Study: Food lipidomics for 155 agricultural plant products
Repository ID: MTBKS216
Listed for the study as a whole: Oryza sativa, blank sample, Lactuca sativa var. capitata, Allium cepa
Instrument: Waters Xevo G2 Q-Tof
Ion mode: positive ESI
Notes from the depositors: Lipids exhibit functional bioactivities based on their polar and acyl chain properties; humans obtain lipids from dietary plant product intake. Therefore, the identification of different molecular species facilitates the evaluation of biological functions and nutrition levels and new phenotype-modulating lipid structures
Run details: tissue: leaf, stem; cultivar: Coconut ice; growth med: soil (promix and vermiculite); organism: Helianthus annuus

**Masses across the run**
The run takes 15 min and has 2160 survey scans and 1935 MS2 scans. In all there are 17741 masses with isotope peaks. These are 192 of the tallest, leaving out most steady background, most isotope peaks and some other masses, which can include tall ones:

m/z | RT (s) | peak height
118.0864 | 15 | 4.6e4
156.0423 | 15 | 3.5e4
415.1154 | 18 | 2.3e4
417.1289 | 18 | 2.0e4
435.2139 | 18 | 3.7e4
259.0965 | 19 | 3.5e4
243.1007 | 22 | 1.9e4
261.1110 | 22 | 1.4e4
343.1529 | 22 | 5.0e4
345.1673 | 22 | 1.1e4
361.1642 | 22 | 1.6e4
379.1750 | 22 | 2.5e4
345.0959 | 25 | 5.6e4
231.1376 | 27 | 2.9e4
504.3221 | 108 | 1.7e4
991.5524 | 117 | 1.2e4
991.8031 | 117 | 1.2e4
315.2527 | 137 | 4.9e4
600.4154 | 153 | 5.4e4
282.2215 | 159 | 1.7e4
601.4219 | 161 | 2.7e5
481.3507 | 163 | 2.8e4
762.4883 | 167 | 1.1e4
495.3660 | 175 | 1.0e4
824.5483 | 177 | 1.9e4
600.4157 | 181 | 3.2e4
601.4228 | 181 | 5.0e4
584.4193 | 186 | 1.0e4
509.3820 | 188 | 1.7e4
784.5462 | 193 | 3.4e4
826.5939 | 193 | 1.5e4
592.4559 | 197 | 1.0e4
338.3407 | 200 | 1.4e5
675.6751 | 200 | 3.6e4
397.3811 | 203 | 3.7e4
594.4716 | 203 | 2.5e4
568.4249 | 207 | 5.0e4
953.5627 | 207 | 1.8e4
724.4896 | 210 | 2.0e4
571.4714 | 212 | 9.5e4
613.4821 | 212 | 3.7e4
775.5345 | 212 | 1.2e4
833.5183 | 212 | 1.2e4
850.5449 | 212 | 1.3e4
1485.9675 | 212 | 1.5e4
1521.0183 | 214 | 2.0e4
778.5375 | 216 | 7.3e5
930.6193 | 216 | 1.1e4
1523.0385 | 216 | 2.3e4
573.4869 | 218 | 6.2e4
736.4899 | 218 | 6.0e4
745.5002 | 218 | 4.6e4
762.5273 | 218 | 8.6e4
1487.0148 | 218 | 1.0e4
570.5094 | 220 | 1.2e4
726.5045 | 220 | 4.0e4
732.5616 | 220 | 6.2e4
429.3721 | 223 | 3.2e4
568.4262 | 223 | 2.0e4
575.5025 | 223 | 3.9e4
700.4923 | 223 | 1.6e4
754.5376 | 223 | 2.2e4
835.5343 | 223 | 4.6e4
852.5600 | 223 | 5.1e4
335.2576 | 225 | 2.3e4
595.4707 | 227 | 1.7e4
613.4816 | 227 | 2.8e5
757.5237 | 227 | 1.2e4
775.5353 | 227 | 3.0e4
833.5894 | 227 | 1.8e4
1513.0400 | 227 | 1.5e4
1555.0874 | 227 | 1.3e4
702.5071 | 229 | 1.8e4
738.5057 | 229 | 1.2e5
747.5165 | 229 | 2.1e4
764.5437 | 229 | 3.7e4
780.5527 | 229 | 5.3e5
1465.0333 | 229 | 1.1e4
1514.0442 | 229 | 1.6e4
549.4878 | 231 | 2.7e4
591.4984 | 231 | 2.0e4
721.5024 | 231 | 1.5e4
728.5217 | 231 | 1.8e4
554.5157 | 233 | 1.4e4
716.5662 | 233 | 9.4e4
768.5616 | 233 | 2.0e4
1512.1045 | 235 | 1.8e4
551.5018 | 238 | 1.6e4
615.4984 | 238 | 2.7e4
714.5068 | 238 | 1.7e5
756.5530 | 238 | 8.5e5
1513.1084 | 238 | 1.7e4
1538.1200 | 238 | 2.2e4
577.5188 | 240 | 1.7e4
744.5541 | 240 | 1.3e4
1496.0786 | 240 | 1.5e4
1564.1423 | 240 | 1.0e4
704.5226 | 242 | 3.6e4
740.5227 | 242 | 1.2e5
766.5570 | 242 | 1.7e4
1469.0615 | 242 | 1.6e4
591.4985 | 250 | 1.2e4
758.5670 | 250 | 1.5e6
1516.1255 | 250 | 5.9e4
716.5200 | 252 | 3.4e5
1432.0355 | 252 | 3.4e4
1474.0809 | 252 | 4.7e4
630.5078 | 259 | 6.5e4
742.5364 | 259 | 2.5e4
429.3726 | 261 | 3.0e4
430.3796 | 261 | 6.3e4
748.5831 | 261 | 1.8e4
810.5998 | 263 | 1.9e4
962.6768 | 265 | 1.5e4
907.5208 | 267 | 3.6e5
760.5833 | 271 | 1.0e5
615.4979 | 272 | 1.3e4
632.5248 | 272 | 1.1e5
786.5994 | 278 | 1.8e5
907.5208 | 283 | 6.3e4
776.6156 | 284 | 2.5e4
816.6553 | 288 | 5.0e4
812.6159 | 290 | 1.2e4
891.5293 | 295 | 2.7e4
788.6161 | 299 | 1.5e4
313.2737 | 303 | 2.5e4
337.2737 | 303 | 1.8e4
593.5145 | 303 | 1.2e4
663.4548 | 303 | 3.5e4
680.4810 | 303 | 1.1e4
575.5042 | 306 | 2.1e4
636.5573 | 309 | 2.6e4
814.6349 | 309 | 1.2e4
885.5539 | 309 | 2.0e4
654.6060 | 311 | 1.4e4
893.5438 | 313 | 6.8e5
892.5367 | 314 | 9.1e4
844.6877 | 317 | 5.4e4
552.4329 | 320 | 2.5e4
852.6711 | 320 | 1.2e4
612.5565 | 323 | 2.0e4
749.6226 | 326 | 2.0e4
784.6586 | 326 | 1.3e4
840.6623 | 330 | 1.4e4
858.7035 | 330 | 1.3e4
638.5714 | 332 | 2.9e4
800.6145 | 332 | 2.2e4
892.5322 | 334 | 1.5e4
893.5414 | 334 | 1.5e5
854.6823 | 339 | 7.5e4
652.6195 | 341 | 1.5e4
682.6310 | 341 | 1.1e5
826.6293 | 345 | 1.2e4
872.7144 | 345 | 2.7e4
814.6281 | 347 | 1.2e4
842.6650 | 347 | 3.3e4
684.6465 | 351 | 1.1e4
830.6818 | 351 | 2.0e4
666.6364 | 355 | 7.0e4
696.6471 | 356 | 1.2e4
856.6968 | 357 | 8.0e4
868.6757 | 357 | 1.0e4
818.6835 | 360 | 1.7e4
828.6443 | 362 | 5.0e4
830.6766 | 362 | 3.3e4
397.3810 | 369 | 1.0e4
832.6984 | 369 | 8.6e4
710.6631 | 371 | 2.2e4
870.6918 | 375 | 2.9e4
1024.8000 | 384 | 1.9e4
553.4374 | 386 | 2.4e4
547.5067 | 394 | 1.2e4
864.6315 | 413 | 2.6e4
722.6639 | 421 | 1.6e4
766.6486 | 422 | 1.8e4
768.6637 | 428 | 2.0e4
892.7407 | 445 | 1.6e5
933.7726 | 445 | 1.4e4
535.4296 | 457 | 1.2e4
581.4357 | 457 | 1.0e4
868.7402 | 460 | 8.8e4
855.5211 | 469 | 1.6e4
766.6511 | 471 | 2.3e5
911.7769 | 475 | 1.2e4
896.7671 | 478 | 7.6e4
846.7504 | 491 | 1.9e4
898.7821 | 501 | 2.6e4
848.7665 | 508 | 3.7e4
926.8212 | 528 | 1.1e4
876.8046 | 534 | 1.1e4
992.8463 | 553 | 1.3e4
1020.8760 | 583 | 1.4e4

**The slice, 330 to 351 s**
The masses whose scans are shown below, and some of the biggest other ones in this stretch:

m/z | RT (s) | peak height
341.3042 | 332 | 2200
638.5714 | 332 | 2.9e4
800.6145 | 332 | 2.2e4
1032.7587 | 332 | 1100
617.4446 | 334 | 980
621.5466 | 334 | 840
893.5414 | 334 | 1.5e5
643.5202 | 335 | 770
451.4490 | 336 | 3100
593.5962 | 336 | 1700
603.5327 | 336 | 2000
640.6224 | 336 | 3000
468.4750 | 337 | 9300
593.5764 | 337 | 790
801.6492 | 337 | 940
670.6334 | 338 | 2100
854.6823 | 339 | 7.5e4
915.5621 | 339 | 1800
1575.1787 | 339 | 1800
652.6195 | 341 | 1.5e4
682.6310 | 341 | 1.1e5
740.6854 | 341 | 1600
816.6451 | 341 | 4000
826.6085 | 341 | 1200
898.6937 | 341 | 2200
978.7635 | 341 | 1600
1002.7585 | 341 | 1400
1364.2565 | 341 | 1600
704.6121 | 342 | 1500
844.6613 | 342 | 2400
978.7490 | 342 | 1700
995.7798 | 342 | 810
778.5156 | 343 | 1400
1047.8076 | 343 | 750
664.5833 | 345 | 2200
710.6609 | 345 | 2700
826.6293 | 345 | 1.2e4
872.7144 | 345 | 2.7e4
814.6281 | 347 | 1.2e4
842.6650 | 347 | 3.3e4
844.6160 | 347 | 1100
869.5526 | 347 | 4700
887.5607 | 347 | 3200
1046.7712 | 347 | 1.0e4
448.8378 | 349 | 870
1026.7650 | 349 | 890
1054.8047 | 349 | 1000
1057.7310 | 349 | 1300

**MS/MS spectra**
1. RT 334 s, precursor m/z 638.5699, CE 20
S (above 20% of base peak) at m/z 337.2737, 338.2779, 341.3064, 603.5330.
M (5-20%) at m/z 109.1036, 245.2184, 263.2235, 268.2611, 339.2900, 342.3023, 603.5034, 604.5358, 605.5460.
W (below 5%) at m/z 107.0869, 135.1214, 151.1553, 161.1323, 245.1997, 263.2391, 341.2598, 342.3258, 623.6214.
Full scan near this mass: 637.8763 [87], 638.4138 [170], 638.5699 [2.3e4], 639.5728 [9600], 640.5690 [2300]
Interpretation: The fragments point to diacylglycerol: DG 18:0_18:2, C39H72O5, [M+NH4]+.
Peak assignments: m/z 107.0869 C8H11+ | m/z 263.2235 C14H31O4+ | m/z 263.2391 C18H31O+ | m/z 268.2611 C17H34NO+ | m/z 337.2737 C21H37O3+ | m/z 339.2900 C21H39O3+ | m/z 341.3064 C21H41O3+ | m/z 342.3023 C20H40NO3+ | m/z 603.5330 C39H71O4+ loss of H2O + NH3

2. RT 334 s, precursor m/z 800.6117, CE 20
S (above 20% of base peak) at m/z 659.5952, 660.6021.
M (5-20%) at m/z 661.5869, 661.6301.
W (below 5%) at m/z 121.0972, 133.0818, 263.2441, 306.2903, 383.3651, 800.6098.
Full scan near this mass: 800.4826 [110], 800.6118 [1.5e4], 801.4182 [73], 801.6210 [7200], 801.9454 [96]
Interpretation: PE 40:2, C45H86NO8P, [M+H]+; phosphatidylethanolamine by its class-specific fragments.
Peak assignments: m/z 659.5952 C43H79O4+ | m/z 660.6021 C39H83NO4P+ | m/z 661.5869 C39H82O5P+ | m/z 800.6098 precursor

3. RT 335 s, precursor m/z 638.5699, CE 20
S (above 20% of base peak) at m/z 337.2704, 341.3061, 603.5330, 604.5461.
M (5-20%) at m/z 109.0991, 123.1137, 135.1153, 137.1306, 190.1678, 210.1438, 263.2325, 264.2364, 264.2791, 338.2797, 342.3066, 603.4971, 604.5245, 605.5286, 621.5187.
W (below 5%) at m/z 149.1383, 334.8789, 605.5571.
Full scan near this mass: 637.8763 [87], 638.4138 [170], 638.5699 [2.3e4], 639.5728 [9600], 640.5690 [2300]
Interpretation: Level 3: DG 18:0_18:2 | C39H72O5 | [M+NH4]+.
Peak assignments: m/z 135.1153 C10H15+ | m/z 137.1306 C10H17+ | m/z 337.2704 C21H37O3+ | m/z 341.3061 C21H41O3+ | m/z 603.5330 C39H71O4+ loss of H2O + NH3 | m/z 604.5245 C38H70NO4+

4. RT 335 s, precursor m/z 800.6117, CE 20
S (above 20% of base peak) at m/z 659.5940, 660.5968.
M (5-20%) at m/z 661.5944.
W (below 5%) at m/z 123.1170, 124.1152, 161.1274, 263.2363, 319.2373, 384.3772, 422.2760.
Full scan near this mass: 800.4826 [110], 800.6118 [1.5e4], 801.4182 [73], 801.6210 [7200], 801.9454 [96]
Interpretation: PE 40:2, C45H86NO8P, [M+H]+; phosphatidylethanolamine by its class-specific fragments.
Peak assignments: m/z 123.1170 C9H15+ | m/z 263.2363 C18H31O+ | m/z 659.5940 C43H79O4+

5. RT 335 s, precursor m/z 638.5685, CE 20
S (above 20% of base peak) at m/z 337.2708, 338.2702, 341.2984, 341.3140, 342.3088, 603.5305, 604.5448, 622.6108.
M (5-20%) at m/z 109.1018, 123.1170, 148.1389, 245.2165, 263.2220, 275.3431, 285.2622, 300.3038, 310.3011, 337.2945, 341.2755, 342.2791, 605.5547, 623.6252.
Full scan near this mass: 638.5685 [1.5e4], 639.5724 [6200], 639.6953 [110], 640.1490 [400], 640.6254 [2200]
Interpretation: Composition C39H76NO5+; not identified further. Estimated probability 0.90. Likely class: Glycerolipids.
Peak assignments: m/z 109.1018 C8H13+ | m/z 123.1170 C9H15+ | m/z 263.2220 C14H31O4+ | m/z 337.2708 C21H37O3+ | m/z 338.2702 C20H36NO3+ | m/z 342.2791 C23H36NO+ | m/z 603.5305 C39H71O4+ loss of H2O + NH3

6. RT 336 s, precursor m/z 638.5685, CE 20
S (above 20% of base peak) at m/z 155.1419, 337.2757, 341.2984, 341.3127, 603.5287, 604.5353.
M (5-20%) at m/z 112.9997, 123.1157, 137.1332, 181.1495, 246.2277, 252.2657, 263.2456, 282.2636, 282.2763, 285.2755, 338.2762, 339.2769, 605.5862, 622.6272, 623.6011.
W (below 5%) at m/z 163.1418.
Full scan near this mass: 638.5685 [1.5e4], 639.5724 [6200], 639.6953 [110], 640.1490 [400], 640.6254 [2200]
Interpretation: Composition C39H76NO5+; not identified further. Estimated probability 1.00. Likely class: Glycerolipids.
Peak assignments: m/z 123.1157 C9H15+ | m/z 137.1332 C10H17+ | m/z 155.1419 C10H19O+ | m/z 252.2657 C17H34N+ | m/z 282.2763 C18H36NO+ | m/z 285.2755 C18H37O2+ | m/z 337.2757 C21H37O3+ | m/z 603.5287 C39H71O4+ loss of H2O + NH3 | m/z 604.5353 C38H70NO4+

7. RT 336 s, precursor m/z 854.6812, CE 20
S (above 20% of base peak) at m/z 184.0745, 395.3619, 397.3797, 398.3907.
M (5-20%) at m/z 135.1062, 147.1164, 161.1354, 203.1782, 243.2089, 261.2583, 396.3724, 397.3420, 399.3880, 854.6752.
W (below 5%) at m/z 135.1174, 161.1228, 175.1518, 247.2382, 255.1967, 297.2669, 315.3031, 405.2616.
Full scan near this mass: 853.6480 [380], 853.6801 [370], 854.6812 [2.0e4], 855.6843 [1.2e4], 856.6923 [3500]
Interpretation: Composition C53H92NO7+; not identified further. Estimated probability 1.00. Likely class: Steroids and steroid derivatives.
Peak assignments: m/z 135.1174 C10H15+ | m/z 147.1164 C11H15+ | m/z 203.1782 C15H23+ | m/z 243.2089 C18H27+ | m/z 255.1967 C15H27O3+ | m/z 261.2583 C19H33+ | m/z 315.3031 C23H39+ | m/z 397.3420 C28H45O+ | m/z 397.3797 C29H49+

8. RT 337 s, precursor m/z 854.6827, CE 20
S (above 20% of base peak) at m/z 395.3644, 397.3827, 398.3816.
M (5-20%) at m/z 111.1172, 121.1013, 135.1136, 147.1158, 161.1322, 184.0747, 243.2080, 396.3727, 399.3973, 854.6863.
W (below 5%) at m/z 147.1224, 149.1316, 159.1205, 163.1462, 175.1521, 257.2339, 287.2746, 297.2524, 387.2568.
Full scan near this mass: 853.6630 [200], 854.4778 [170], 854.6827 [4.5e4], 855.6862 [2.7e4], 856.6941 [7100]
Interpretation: Composition C53H92NO7+; not identified further. Estimated probability 0.96.
Peak assignments: m/z 111.1172 C8H15+ | m/z 121.1013 C9H13+ | m/z 147.1158 C11H15+ | m/z 161.1322 C12H17+ | m/z 184.0747 C12H10NO+ | m/z 243.2080 C18H27+ | m/z 395.3644 C29H47+ | m/z 397.3827 C29H49+ | m/z 398.3816 C28H48N+ | m/z 399.3973 C29H51+ | m/z 854.6863 precursor

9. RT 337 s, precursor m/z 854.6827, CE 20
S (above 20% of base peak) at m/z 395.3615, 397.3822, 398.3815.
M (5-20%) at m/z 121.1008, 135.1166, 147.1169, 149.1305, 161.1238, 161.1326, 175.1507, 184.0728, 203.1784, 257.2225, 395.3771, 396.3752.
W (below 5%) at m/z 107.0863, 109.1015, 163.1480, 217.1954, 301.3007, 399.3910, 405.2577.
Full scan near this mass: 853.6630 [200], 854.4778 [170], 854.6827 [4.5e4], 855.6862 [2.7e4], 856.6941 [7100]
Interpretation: Composition C53H92NO7+; not identified further. Estimated probability 0.96.
Peak assignments: m/z 121.1008 C9H13+ | m/z 135.1166 C10H15+ | m/z 147.1169 C11H15+ | m/z 161.1326 C12H17+ | m/z 203.1784 C15H23+ | m/z 397.3822 C29H49+ | m/z 398.3815 C28H48N+ | m/z 405.2577 C31H33+

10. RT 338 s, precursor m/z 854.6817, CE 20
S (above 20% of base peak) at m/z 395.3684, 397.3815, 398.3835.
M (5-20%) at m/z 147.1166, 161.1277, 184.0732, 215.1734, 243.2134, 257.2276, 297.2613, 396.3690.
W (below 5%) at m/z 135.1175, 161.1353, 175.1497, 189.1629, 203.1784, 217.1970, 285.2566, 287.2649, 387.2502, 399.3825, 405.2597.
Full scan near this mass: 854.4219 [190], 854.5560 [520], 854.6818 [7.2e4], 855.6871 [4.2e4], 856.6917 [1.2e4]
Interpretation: Ion C53H92NO7+, likely [M+NH4]+ of C53H88O7; structure open. Estimated probability 0.92. Likely class: Steroids and steroid derivatives.
Peak assignments: m/z 135.1175 C10H15+ | m/z 147.1166 C11H15+ | m/z 243.2134 C18H27+ | m/z 257.2276 C19H29+ | m/z 395.3684 C29H47+ | m/z 397.3815 C29H49+
Candidates for C53H88O7 [M+NH4]+, with the chance of each: 0.15 CCCCCC=CCC=CCC=CCCCCC(=O)OCC1OC(OC2CCC3(C)C(=CCC4C3CCC3(C)C(C(C)CCC(CC)C(C)C)CCC43)C2)C(O)C(O)C1O (in silico) | 0.85 other

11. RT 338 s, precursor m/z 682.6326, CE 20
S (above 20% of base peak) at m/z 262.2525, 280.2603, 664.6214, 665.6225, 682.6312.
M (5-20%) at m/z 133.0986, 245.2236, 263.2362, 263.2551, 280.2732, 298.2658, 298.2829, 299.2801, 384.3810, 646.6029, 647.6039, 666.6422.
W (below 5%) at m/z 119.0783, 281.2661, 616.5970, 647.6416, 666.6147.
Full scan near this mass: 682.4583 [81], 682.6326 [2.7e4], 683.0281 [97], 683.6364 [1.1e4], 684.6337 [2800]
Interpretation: Ion C42H84NO5+, likely [M+H]+ of C42H83NO5; structure open. Estimated probability 0.95. Likely class: Sphingolipids.
Peak assignments: m/z 245.2236 C18H29+ | m/z 262.2525 C18H32N+ | m/z 263.2362 C18H31O+ | m/z 280.2603 C18H34NO+ | m/z 384.3810 C24H50NO2+ | m/z 616.5970 C41H78NO2+ | m/z 664.6214 C42H82NO4+ loss of H2O | m/z 682.6312 precursor

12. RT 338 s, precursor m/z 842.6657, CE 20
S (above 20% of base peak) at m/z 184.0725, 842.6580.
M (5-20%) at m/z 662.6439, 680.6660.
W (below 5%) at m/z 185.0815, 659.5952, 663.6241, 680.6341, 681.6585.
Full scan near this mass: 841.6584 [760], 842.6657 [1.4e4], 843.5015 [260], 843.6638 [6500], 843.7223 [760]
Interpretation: phosphatidylcholine; PC 40:2; C48H92NO8P; [M+H]+.
Peak assignments: m/z 184.0725 C5H15NO4P+ | m/z 680.6660 C47H86NO+ | m/z 842.6580 precursor

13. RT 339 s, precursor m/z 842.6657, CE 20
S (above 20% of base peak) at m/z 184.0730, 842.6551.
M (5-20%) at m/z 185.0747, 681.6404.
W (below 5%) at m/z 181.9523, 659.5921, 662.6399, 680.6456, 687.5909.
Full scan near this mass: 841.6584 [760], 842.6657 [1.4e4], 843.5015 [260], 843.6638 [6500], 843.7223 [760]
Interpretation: phosphatidylcholine; PC 40:2; C48H92NO8P; [M+H]+.
Peak assignments: m/z 184.0730 C5H15NO4P+ | m/z 842.6551 precursor

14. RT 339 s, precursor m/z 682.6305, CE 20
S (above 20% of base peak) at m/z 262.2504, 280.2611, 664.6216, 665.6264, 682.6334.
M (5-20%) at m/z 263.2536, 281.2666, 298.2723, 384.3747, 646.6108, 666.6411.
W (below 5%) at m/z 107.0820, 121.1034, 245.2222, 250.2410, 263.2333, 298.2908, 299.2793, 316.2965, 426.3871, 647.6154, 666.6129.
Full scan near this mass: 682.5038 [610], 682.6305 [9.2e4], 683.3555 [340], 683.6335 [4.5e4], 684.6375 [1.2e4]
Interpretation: Ion C42H84NO5+, likely [M+H]+ of C42H83NO5; structure open. Estimated probability 0.97. Likely class: Sphingolipids.
Peak assignments: m/z 262.2504 C18H32N+ | m/z 280.2611 C18H34NO+ | m/z 298.2723 C18H36NO2+ | m/z 646.6108 C42H80NO3+ loss of 2 H2O | m/z 664.6216 C42H82NO4+ loss of H2O | m/z 682.6334 precursor

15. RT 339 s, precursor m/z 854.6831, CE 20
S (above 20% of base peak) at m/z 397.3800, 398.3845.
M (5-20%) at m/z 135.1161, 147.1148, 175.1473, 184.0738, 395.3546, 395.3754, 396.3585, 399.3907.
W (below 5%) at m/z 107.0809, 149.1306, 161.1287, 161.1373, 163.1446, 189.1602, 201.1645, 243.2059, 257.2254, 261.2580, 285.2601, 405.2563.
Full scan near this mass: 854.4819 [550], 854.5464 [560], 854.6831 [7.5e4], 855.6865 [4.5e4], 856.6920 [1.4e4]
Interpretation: Ion C53H92NO7+, likely [M+NH4]+ of C53H88O7; structure open. Estimated probability 0.91.
Peak assignments: m/z 135.1161 C10H15+ | m/z 175.1473 C13H19+ | m/z 257.2254 C19H29+ | m/z 397.3800 C29H49+
Candidates for C53H88O7 [M+NH4]+, with the chance of each: 0.15 CCCCCC=CCC=CCC=CCCCCC(=O)OCC1OC(OC2CCC3(C)C(=CCC4C3CCC3(C)C(C(C)CCC(CC)C(C)C)CCC43)C2)C(O)C(O)C1O (in silico) | 0.85 other

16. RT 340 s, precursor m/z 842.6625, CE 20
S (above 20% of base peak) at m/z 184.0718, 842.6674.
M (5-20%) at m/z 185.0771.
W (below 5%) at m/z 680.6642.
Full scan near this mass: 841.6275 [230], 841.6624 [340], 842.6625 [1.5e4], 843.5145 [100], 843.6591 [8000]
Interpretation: Lipid: PC 40:2 (C48H92NO8P, [M+H]+).
Peak assignments: m/z 184.0718 C5H15NO4P+ | m/z 842.6674 precursor

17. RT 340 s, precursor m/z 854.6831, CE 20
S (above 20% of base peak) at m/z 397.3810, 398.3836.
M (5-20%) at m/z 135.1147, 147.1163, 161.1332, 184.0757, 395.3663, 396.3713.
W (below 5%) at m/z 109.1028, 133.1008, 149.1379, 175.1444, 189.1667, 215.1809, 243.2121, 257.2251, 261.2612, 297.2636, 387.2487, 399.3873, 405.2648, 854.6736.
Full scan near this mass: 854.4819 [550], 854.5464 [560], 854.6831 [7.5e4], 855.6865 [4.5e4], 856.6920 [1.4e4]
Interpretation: Ion C53H92NO7+, likely [M+NH4]+ of C53H88O7; structure open. Estimated probability 0.93. Likely class: Steroids and steroid derivatives.
Peak assignments: m/z 109.1028 C8H13+ | m/z 147.1163 C11H15+ | m/z 161.1332 C12H17+ | m/z 184.0757 C12H10NO+ | m/z 395.3663 C29H47+ | m/z 397.3810 C29H49+
Candidates for C53H88O7 [M+NH4]+, with the chance of each: 0.15 CCCCCC=CCC=CCC=CCCCCC(=O)OCC1OC(OC2CCC3(C)C(=CCC4C3CCC3(C)C(C(C)CCC(CC)C(C)C)CCC43)C2)C(O)C(O)C1O (in silico) | 0.85 other

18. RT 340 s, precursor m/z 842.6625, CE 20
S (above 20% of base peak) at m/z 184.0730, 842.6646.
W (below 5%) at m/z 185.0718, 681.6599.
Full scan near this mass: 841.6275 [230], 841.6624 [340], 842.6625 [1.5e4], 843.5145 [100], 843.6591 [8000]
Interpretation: Lipid: PC 40:2 (C48H92NO8P, [M+H]+).
Peak assignments: m/z 184.0730 C5H15NO4P+ | m/z 842.6646 precursor

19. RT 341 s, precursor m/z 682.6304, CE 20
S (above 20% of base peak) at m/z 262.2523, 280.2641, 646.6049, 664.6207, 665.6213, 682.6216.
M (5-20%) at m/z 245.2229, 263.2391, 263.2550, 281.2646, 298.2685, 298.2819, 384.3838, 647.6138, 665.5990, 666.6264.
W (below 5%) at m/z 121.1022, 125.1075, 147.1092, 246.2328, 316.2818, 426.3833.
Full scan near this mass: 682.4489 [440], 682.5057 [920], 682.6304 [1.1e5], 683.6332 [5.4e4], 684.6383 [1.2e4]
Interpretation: Ion C42H84NO5+, likely [M+H]+ of C42H83NO5; structure open. Estimated probability 0.97. Likely class: Sphingolipids.
Peak assignments: m/z 121.1022 C9H13+ | m/z 262.2523 C18H32N+ | m/z 263.2391 C18H31O+ | m/z 280.2641 C18H34NO+ | m/z 316.2818 C18H38NO3+ | m/z 384.3838 C24H50NO2+ | m/z 664.6207 C42H82NO4+ loss of H2O

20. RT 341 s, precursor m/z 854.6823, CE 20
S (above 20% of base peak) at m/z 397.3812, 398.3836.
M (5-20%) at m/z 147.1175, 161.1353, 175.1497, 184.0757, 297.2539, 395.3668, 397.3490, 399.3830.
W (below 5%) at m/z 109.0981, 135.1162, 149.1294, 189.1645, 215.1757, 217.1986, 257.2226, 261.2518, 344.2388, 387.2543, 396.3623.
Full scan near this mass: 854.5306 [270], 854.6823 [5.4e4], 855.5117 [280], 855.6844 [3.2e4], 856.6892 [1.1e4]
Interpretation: Level 3: C53H88O7 | [M+NH4]+ | *OCC1OC(OC2CCC3(C)C(=CCC4C3CCC3(C)C(C(C)CCC(CC)C(C)C)CCC43)C2)C(O)C(O)C1O with * = one 18:3 acyl chain or isomer.
Peak assignments: m/z 135.1162 C10H15+ | m/z 147.1175 C11H15+ | m/z 175.1497 C13H19+ | m/z 189.1645 C14H21+ | m/z 387.2543 C24H35O4+ | m/z 395.3668 C29H47+ | m/z 397.3812 C29H49+

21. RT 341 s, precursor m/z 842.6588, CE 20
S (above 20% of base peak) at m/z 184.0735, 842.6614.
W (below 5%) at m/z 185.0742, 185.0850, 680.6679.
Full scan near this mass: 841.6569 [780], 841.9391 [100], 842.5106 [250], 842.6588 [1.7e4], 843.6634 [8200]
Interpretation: PC 40:2, C48H92NO8P, [M+H]+; phosphatidylcholine by its class-specific fragments.
Peak assignments: m/z 184.0735 C5H15NO4P+

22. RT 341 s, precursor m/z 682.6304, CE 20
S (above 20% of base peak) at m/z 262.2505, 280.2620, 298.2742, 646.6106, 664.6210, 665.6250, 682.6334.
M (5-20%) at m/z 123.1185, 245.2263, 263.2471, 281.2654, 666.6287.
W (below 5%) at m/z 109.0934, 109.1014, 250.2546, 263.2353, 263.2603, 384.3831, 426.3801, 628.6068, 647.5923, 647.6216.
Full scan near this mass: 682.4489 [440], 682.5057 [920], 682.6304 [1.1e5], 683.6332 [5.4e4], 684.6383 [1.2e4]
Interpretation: Ion C42H84NO5+, likely [M+H]+ of C42H83NO5; structure open. Estimated probability 0.98. Likely class: Sphingolipids.
Peak assignments: m/z 123.1185 C9H15+ | m/z 245.2263 C18H29+ | m/z 262.2505 C18H32N+ | m/z 263.2353 C18H31O+ | m/z 280.2620 C18H34NO+ | m/z 298.2742 C18H36NO2+ | m/z 628.6068 C42H78NO2+ loss of 3 H2O | m/z 646.6106 C42H80NO3+ loss of 2 H2O | m/z 647.5923 C42H79O4+ loss of H2O + NH3 | m/z 664.6210 C42H82NO4+ loss of H2O | m/z 682.6334 precursor

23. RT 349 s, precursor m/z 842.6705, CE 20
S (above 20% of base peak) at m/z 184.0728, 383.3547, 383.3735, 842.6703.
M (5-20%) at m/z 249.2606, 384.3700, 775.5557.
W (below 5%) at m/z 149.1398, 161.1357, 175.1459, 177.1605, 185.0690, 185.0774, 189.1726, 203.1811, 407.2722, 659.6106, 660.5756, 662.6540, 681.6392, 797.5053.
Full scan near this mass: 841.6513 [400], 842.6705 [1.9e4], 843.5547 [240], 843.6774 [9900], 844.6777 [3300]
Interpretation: Ion C48H93NO8P+, likely [M+H]+ of C48H92NO8P; structure open. Estimated probability 0.79. Likely class: Glycerophospholipids. This scan alone may not settle the call.
Peak assignments: m/z 184.0728 C5H15NO4P+ | m/z 249.2606 C18H33+ | m/z 842.6703 precursor

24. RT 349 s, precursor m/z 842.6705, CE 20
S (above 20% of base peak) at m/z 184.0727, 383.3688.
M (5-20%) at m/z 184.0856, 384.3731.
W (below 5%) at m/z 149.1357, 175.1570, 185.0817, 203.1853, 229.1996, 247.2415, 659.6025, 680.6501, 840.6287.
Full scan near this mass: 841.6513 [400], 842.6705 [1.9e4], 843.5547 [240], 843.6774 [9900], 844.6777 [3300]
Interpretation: Ion C48H93NO8P+, likely [M+H]+ of C48H92NO8P; structure open. Estimated probability 0.91. Likely class: Glycerophospholipids. This scan alone may not settle the call.
Peak assignments: m/z 184.0727 C5H15NO4P+ | m/z 383.3688 C28H47+

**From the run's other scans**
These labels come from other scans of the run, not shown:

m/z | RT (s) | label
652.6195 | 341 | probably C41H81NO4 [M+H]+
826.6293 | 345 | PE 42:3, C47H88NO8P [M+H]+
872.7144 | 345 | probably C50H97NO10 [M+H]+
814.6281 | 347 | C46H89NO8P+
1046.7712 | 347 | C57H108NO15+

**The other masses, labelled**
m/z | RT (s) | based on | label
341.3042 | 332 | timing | probably an in-source fragment of the molecule that gives 638.5714 (DG 18:0_18:2)
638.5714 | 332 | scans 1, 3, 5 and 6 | DG 18:0_18:2, C39H72O5 [M+NH4]+
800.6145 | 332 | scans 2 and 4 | PE 40:2, C45H86NO8P [M+H]+
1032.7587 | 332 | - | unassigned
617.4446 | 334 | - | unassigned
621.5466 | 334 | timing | probably [M+H]+ of the molecule that gives 638.5714 (DG 18:0_18:2)
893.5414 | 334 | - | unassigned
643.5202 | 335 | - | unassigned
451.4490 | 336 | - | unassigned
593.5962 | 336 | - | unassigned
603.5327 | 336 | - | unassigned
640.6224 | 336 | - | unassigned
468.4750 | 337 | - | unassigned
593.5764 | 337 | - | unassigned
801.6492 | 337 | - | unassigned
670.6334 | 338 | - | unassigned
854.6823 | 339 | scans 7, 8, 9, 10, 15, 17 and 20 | probably C53H88O7 [M+NH4]+
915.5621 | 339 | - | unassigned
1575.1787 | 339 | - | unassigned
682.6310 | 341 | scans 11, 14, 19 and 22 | probably C42H83NO5 [M+H]+
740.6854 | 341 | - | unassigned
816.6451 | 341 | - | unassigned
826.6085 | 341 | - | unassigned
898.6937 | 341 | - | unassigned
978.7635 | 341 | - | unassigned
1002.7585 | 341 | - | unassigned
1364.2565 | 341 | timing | probably [2M+H]+ of the molecule that gives 682.6310 (C42H83NO5)
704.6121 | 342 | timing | probably [M+Na]+ of the molecule that gives 682.6310 (C42H83NO5)
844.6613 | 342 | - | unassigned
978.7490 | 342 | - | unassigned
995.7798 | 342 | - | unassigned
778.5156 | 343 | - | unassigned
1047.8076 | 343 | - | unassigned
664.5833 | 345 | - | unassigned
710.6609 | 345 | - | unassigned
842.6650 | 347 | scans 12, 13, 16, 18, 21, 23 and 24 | PC 40:2, C48H92NO8P [M+H]+
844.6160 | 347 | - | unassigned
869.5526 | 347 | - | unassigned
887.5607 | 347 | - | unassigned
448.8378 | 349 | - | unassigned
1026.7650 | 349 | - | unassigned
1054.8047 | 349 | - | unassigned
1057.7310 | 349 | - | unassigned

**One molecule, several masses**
- At 332 s, 3 masses probably come from one molecule, DG 18:0_18:2 (C39H72O5): 638.5714 [M+NH4]+, 621.5466 [M+H]+ and 341.3042 fragment.
- At 341 s, 3 masses probably come from one molecule, C42H83NO5: 682.6310 [M+H]+, 704.6121 [M+Na]+ and 1364.2565 [2M+H]+.